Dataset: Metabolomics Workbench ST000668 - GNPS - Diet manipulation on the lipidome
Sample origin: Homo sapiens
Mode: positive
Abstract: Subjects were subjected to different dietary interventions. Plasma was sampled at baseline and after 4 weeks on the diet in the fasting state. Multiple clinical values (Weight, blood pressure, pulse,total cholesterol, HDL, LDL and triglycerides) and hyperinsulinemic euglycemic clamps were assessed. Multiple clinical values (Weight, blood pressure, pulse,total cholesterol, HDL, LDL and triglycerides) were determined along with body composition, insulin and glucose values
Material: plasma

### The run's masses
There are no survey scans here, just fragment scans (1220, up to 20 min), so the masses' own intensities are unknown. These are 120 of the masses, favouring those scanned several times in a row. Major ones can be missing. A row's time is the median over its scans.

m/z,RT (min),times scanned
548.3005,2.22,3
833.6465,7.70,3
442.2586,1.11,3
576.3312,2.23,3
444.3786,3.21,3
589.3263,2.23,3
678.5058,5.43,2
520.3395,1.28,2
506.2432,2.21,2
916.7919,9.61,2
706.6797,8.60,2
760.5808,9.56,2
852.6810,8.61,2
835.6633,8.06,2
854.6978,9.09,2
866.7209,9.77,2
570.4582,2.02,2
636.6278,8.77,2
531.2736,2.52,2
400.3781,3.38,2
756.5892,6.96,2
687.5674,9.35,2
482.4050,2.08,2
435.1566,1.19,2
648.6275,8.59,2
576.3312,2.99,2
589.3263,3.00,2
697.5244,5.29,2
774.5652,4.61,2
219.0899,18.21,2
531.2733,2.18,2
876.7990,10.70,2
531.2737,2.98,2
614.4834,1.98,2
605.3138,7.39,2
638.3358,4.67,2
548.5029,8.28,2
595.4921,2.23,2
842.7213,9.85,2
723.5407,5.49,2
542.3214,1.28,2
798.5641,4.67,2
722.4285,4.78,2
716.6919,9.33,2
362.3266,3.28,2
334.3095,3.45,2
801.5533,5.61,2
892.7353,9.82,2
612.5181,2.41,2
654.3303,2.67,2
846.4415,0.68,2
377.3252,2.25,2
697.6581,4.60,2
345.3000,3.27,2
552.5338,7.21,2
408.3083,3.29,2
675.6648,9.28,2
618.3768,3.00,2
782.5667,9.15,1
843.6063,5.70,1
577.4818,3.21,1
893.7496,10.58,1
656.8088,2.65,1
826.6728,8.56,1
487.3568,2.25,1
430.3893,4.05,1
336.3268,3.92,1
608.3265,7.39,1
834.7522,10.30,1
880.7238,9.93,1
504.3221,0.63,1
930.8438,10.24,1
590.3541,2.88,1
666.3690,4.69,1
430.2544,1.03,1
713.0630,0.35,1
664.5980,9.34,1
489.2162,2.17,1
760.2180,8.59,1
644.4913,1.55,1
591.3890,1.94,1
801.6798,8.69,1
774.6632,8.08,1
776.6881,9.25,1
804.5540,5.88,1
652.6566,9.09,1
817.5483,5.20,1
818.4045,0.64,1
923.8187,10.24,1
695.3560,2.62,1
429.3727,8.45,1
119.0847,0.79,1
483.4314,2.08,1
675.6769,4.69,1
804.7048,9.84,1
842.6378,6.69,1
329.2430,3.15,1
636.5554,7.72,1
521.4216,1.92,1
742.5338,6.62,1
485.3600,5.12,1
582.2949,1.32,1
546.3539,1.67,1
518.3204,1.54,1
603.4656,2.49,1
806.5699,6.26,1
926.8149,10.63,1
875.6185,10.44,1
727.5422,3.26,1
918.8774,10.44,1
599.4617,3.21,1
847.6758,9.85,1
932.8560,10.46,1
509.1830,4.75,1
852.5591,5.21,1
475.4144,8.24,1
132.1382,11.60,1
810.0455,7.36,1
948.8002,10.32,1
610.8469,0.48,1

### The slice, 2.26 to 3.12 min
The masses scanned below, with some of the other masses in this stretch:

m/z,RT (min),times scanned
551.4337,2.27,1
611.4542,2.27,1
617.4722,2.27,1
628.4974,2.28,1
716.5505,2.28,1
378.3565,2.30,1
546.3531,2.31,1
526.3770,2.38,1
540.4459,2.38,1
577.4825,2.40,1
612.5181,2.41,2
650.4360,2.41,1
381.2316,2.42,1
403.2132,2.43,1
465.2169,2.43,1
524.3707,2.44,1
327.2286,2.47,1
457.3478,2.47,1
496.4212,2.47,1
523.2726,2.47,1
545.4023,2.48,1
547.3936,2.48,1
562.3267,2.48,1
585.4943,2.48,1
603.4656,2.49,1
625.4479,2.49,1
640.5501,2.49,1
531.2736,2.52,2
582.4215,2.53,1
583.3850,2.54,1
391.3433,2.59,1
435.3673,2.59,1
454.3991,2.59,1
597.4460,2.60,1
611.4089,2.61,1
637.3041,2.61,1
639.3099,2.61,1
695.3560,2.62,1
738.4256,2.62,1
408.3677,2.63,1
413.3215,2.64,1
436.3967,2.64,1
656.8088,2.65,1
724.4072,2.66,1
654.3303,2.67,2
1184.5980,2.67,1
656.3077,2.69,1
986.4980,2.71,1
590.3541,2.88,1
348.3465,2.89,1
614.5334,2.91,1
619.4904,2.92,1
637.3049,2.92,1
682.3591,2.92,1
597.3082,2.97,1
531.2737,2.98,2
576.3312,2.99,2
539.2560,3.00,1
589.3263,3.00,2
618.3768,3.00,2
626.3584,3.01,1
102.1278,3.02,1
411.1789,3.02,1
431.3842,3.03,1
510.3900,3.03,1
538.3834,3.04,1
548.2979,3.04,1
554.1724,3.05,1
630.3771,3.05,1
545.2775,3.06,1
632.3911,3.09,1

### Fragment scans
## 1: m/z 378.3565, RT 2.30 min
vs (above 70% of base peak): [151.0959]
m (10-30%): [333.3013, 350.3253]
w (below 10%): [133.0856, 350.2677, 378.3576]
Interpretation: Ion C21H48NO4+, likely [M+NH4]+ of C21H44O4; structure open. (p = 0.72).
Annotated peaks:
151.0959 C6H15O4+
333.3013 C19H41O4+ (loss of C2H7N)
378.3576 C21H48NO4+ (precursor)
Ranked candidates for C21H44O4 [M+NH4]+:
2-[2-(2-pentadecoxyethoxy)ethoxy]ethanol, CCCCCCCCCCCCCCCOCCOCCOCCO, p=0.42
not listed, p=0.58

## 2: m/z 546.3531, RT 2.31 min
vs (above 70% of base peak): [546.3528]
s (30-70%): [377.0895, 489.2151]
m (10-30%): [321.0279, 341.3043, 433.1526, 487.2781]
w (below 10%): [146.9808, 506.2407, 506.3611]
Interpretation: Ion formula C26H54NNaO7P+; adduct and structure open.

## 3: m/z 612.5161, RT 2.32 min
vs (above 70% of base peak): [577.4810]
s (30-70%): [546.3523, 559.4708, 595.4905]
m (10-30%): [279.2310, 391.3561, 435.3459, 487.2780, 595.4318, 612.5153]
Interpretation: Ion C36H70NO6+, likely [M+NH4]+ of C36H66O6; structure open. (p = 0.84).
Annotated peaks:
279.2310 C18H31O2+
391.3561 C26H47O2+
559.4708 C36H63O4+ (loss of 2 H2O + NH3)
577.4810 C36H65O5+ (loss of H2O + NH3)
595.4905 C36H67O6+ (loss of NH3)
612.5153 C36H70NO6+ (precursor)

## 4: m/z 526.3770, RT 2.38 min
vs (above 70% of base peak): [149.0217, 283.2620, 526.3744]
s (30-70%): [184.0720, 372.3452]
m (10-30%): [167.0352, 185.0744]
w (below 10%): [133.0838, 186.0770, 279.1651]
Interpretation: Ion formula probably C26H55NO7P+. The selected precursor is its M+2 isotope peak. (p = 0.57)

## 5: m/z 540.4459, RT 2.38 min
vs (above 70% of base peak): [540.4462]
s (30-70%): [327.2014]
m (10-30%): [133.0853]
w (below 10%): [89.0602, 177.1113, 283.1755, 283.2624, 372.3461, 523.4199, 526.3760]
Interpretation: Ion C28H62NO8+, likely [M+NH4]+ of C28H58O8; structure open. (p = 0.86).
Annotated peaks:
283.2624 C18H35O2+
327.2014 C14H31O8+
523.4199 C28H59O8+ (loss of NH3)
540.4462 C28H62NO8+ (precursor)
Ranked candidates for C28H58O8 [M+NH4]+:
CCCCCCCCCCCCCCOCCOCCOCCOCCOCCOCCOCCO, p=0.26
CCCCCCCCCCCCC(C)OCCOCCOCCOCCOCCOCCOCCO (in silico), p=0.06
not listed, p=0.68

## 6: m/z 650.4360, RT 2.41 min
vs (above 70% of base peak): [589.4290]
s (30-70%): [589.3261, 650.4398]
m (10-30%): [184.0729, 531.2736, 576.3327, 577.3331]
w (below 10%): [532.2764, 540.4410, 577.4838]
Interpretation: Ion formula probably C33H65NO9P+.

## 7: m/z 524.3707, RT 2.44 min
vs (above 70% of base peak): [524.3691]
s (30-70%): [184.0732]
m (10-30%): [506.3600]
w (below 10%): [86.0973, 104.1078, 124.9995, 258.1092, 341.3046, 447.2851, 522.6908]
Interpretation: Fragments are those of a lysophosphatidylcholine. Mass fits LPC 18:0, C26H54NO7P, as [M+H]+.
Annotated peaks:
104.1078 C5H14NO+
124.9995 C2H6O4P+
184.0732 C5H15NO4P+
341.3046 C21H41O3+ (loss of C5H14NO4P)
506.3600 C26H53NO6P+ (loss of H2O)
524.3691 C26H55NO7P+ (precursor)

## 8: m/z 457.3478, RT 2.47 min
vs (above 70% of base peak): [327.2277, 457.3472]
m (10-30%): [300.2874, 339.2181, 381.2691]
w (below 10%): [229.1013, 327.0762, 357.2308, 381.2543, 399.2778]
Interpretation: Ion formula probably C24H50NaO6+. A better scan would help confirm this.

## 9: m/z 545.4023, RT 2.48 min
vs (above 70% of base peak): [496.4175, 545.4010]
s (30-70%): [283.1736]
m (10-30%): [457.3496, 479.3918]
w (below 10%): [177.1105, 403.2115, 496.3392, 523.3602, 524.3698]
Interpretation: Ion formula probably C28H58NaO8+. This ion alone may not settle the call.

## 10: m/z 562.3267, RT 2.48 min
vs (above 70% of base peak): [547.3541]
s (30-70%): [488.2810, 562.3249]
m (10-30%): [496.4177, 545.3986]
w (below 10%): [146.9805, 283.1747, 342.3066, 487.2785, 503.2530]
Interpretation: Elutes with scan 7, and together they fit one molecule, C26H54NO7P, as [M+H]+ there and [M+K]+ here. That would make the ion C26H54KNO7P+.

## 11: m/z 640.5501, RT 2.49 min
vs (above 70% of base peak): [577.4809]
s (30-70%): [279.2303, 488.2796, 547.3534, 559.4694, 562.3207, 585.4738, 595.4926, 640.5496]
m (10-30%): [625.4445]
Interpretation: Ion formula probably C38H74NO6+.

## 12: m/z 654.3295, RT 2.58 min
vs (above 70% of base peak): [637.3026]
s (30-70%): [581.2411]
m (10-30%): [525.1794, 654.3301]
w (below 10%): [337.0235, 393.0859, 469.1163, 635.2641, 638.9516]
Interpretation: Tentatively CC(C)(C)c1ccc(OP2(=O)OCC3(CO2)COP(=O)(Oc2ccc(C(C)(C)C)cc2C(C)(C)C)OC3)c(C(C)(C)C)c1 (C33H50O8P2, [M+NH4]+). (p = 0.63).
Annotated peaks:
525.1794 C25H35O8P2+ (loss of C8H19N)
581.2411 C29H43O8P2+ (loss of C4H11N)
637.3026 C33H51O8P2+ (loss of NH3)
654.3301 C33H54NO8P2+ (precursor)
Ranked candidates for C33H50O8P2 [M+NH4]+:
CC(C)(C)c1ccc(OP2(=O)OCC3(CO2)COP(=O)(Oc2ccc(C(C)(C)C)cc2C(C)(C)C)OC3)c(C(C)(C)C)c1, p=0.63
not listed, p=0.37

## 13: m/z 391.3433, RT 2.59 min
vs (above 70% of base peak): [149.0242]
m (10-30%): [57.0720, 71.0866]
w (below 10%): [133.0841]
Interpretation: Ion formula probably C22H47O5+. A better scan would help confirm this.

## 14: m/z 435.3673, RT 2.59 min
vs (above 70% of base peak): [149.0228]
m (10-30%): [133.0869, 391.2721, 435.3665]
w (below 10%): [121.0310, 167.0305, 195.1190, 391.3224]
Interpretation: Ion formula probably C24H51O6+.

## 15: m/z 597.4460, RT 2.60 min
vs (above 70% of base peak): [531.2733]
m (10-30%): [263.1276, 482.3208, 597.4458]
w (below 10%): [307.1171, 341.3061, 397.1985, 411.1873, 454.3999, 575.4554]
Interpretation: Ion formula probably C36H62NaO5+. This ion alone may not settle the call. Some main peaks are unassigned, so the spectrum may be mixed.

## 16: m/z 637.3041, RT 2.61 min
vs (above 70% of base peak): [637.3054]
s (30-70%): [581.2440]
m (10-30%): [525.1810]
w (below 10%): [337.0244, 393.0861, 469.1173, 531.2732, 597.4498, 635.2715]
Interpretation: Comes out with scan 12, and the two masses fit one molecule, C33H50O8P2, as [M+NH4]+ there and [M+H]+ here. The ion is then C33H51O8P2+.
Annotated peaks:
393.0861 C15H23O8P2+
525.1810 C25H35O8P2+ (loss of C8H16)
581.2440 C29H43O8P2+ (loss of C4H8)
637.3054 C33H51O8P2+ (precursor)

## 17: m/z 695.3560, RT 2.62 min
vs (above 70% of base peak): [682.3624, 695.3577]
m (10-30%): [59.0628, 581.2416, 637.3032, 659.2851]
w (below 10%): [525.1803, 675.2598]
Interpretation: Ion formula probably C35H57N2O8P2+. This ion alone may not settle the call. Some main peaks are unassigned, so the spectrum may be mixed.

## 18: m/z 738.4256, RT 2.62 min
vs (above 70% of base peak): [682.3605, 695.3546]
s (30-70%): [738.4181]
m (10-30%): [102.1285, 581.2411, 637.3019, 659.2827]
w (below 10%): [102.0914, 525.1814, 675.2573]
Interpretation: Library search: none. No formula scored well. Mass differences fit C4H8 to 682.3605. Small ions: 102.1285 C6H16N+.

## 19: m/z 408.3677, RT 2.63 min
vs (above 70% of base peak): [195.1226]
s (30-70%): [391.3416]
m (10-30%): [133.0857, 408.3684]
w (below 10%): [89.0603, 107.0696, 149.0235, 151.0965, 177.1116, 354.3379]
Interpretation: [M+NH4]+ of C22H46O5; a weak lead is 2-[2-[2-(2-tetradecoxyethoxy)ethoxy]ethoxy]ethanol, CCCCCCCCCCCCCCOCCOCCOCCOCCO or something close to it. (p = 0.51). Likely class: Organooxygen compounds.
Annotated peaks:
151.0965 C6H15O4+
195.1226 C8H19O5+
391.3416 C22H47O5+ (loss of NH3)
408.3684 C22H50NO5+ (precursor)

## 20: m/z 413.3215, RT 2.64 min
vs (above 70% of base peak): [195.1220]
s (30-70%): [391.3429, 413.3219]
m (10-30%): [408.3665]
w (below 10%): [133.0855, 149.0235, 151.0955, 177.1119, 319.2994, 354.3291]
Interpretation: Elutes with scan 19, and the two masses fit one molecule, C22H46O5, as [M+NH4]+ there and [M+Na]+ here. The ion is then C22H46NaO5+.
Annotated peaks:
195.1220 C8H19O5+
413.3219 C22H46NaO5+ (precursor)

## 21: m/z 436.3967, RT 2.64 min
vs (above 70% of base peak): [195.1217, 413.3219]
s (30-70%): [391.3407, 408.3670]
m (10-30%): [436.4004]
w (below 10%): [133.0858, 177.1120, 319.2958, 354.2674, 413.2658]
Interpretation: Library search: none. No formula scored well. Mass differences fit C2H4 to 408.3670, C2H7N to 391.3407.

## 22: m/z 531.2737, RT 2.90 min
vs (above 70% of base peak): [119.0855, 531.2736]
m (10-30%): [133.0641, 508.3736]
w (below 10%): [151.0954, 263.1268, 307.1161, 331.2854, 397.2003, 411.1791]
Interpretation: Ion formula probably C33H39O6+. This ion alone may not settle the call. (p = 0.76).
Annotated peaks:
119.0855 C9H11+
133.0641 C9H9O+
151.0954 C6H15O4+
263.1268 C15H19O4+
307.1161 C16H19O6+
397.2003 C24H29O5+ (loss of C9H10O)
411.1791 C24H27O6+ (loss of C9H12)
531.2736 C33H39O6+ (precursor)

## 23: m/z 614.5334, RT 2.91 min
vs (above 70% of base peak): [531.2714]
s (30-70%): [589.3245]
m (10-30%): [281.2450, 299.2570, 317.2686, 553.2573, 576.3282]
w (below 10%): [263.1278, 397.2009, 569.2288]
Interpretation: Ion formula probably C36H72NO6+. Some main peaks are unassigned, so the spectrum may be mixed.

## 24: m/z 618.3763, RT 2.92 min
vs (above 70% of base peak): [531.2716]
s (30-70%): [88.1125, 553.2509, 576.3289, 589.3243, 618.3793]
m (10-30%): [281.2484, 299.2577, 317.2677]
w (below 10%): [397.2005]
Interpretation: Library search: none. No formula scored well. Mass differences fit C3H6 to 576.3289. Small ions: 88.1125 C5H14N+.

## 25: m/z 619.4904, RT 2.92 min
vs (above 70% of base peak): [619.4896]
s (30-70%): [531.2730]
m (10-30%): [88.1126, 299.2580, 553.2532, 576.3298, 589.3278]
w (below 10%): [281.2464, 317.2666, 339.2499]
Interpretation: Ion formula probably C36H68NaO6+. This ion alone may not settle the call.

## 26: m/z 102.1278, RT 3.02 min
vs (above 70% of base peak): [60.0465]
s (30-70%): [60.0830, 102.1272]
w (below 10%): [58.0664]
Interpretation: Ion formula probably C6H16N+. Some main peaks are unassigned, so the spectrum may be mixed.

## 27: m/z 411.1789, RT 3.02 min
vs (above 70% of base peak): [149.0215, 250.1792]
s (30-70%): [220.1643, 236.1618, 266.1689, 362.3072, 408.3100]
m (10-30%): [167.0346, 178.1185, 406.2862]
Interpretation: Ion formula probably C24H27O6+. A better scan would help confirm this. Some main peaks are unassigned, so the spectrum may be mixed.

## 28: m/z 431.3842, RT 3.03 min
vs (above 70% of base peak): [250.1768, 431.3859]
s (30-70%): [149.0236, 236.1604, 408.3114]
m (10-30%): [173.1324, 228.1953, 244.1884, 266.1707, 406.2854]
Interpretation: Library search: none. No formula scored well. Small ions: 173.1324 C13H17+.

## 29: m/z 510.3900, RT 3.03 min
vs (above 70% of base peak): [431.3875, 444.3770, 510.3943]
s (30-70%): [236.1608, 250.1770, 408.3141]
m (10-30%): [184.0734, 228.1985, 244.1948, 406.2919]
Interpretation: Ion C26H57NO6P+, likely [M+H]+ of C26H56NO6P; structure open. A better scan would help confirm this. (p = 0.73).
Annotated peaks:
184.0734 C5H15NO4P+
510.3943 C26H57NO6P+ (precursor)

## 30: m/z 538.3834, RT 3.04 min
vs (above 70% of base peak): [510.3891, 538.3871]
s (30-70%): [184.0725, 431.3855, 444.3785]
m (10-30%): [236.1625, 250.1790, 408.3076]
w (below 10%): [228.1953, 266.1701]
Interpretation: Ion C27H57NO7P+, likely [M+H]+ of C27H56NO7P; structure open. (p = 0.80). Likely class: Glycerophospholipids. A better scan would help confirm this.
Annotated peaks:
184.0725 C5H15NO4P+
228.1953 C13H26NO2+
236.1625 C14H22NO2+
250.1790 C15H24NO2+
510.3891 C26H57NO6P+ (loss of CO)
538.3871 C27H57NO7P+ (precursor)

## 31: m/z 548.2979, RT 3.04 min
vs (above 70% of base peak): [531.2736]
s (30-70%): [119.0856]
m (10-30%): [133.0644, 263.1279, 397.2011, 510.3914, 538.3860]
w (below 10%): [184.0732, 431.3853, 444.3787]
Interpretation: Ion C33H42NO6+, likely [M+NH4]+ of C33H38O6; structure open. (p = 0.88).
Annotated peaks:
119.0856 C9H11+
133.0644 C9H9O+
263.1279 C15H19O4+
397.2011 C24H29O5+ (loss of C9H13NO)
531.2736 C33H39O6+ (loss of NH3)

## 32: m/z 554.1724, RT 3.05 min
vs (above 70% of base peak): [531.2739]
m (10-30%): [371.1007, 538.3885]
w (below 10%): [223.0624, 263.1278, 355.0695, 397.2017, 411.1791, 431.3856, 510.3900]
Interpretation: Ion formula probably C26H30FN3NaO6S+. A better scan would help confirm this. Some main peaks are unassigned, so the spectrum may be mixed.

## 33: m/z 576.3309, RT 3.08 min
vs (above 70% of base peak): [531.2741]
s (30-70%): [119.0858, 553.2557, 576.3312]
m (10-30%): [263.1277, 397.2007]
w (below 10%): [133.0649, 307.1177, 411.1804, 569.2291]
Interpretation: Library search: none. No formula scored well. Mass differences fit C2H7N to 531.2741. Small ions: 119.0858 C9H11+.

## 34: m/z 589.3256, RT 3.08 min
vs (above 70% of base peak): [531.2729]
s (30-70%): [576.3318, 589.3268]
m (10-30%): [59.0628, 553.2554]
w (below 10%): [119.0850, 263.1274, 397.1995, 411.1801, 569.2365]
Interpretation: Ion formula probably C35H45N2O6+. This ion alone may not settle the call. (p = 0.87).
Annotated peaks:
263.1274 C15H19O4+
397.1995 C24H29O5+ (loss of C11H16N2O)
411.1801 C24H27O6+ (loss of C11H18N2)
531.2729 C33H39O6+ (loss of C2H6N2)
589.3268 C35H45N2O6+ (precursor)

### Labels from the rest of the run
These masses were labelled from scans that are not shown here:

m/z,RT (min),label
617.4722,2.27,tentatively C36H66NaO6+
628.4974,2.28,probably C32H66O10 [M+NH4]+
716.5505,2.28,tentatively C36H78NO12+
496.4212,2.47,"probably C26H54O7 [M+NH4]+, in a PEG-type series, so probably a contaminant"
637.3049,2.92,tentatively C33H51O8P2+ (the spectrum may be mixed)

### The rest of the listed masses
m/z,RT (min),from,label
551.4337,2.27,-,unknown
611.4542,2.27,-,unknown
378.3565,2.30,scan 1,probably C21H44O4 [M+NH4]+
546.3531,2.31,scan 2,probably C26H54NNaO7P+
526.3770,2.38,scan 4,perhaps an isotope peak of C26H55NO7P+
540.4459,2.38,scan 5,"probably C28H58O8 [M+NH4]+, in a PEG-type series, so probably a contaminant"
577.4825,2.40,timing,probably [M+H-H2O]+ of the molecule that gives 612.5181 (C36H66O6)
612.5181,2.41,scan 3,probably C36H66O6 [M+NH4]+
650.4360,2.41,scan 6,tentatively C33H65NO9P+
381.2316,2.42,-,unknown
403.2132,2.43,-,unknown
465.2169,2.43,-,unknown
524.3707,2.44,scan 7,"LPC 18:0, C26H54NO7P [M+H]+"
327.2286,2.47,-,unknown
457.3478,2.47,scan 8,tentatively C24H50NaO6+
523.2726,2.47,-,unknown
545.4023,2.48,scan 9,tentatively C28H58NaO8+
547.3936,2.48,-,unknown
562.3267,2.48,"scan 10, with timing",probably [M+K]+ of the molecule that gives 524.3707 (LPC 18:0)
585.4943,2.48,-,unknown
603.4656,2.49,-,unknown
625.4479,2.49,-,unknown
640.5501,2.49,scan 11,tentatively C38H74NO6+
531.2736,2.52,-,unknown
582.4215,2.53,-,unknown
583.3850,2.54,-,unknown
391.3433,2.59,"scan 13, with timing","probably [M+H]+ of the molecule that gives 408.3677 (C22H46O5), usually a lab contaminant"
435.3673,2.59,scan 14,tentatively C24H51O6+
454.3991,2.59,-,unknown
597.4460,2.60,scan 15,tentatively C36H62NaO5+ (the spectrum may be mixed)
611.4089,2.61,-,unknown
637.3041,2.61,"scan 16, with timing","probably [M+H]+ of the molecule that gives 654.3303 (C33H50O8P2), usually a lab contaminant"
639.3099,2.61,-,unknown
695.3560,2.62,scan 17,tentatively C35H57N2O8P2+ (the spectrum may be mixed)
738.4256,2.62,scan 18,unknown
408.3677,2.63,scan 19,"tentatively 2-[2-[2-(2-tetradecoxyethoxy)ethoxy]ethoxy]ethanol or an isomer, C22H46O5 [M+NH4]+, usually a lab contaminant"
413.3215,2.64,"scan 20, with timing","probably [M+Na]+ of the molecule that gives 408.3677 (C22H46O5), usually a lab contaminant"
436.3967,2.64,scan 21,unknown
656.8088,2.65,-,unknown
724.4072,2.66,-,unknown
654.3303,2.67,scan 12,"tentatively CC(C)(C)c1ccc(OP2(=O)OCC3(CO2)COP(=O)(Oc2ccc(C(C)(C)C)cc2C(C)(C)C)OC3)c(C(C)(C)C)c1, C33H50O8P2 [M+NH4]+, usually a lab contaminant"
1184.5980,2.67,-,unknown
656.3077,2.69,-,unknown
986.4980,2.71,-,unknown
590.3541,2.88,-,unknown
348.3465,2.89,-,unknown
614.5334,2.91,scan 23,tentatively C36H72NO6+ (the spectrum may be mixed)
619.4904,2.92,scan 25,tentatively C36H68NaO6+
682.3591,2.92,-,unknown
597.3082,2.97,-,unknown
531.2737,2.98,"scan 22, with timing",probably [M+H]+ of the molecule that gives 548.2979 (C33H38O6)
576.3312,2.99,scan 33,unknown
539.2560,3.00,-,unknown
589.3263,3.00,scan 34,tentatively C35H45N2O6+
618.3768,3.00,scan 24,unknown
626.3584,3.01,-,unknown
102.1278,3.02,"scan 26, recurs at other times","tentatively C6H16N+ (the spectrum may be mixed) (perhaps background, or a peak's tail)"
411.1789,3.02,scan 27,tentatively C24H27O6+ (the spectrum may be mixed)
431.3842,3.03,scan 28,unknown
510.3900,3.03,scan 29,probably C26H56NO6P [M+H]+
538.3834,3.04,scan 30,probably C27H56NO7P [M+H]+
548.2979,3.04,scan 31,probably C33H38O6 [M+NH4]+
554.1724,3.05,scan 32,tentatively C26H30FN3NaO6S+ (the spectrum may be mixed)
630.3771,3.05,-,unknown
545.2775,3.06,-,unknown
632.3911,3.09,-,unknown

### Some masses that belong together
- At 2.41 min, 2 masses probably come from one molecule, C36H66O6: 612.5181 [M+NH4]+ and 577.4825 [M+H-H2O]+.
- At 2.44 min, 2 masses probably come from one molecule, LPC 18:0 (C26H54NO7P): 524.3707 [M+H]+ and 562.3267 [M+K]+.
- At 2.63 min, 3 masses probably come from one molecule, tentatively 2-[2-[2-(2-tetradecoxyethoxy)ethoxy]ethoxy]ethanol or an isomer (C22H46O5), usually a lab contaminant: 408.3677 [M+NH4]+, 391.3433 [M+H]+ and 413.3215 [M+Na]+.
- At 2.67 min, 2 masses probably come from one molecule, tentatively CC(C)(C)c1ccc(OP2(=O)OCC3(CO2)COP(=O)(Oc2ccc(C(C)(C)C)cc2C(C)(C)C)OC3)c(C(C)(C)C)c1 (C33H50O8P2), usually a lab contaminant: 654.3303 [M+NH4]+ and 637.3041 [M+H]+.
- At 3.04 min, 2 masses probably come from one molecule, C33H38O6: 548.2979 [M+NH4]+ and 531.2737 [M+H]+.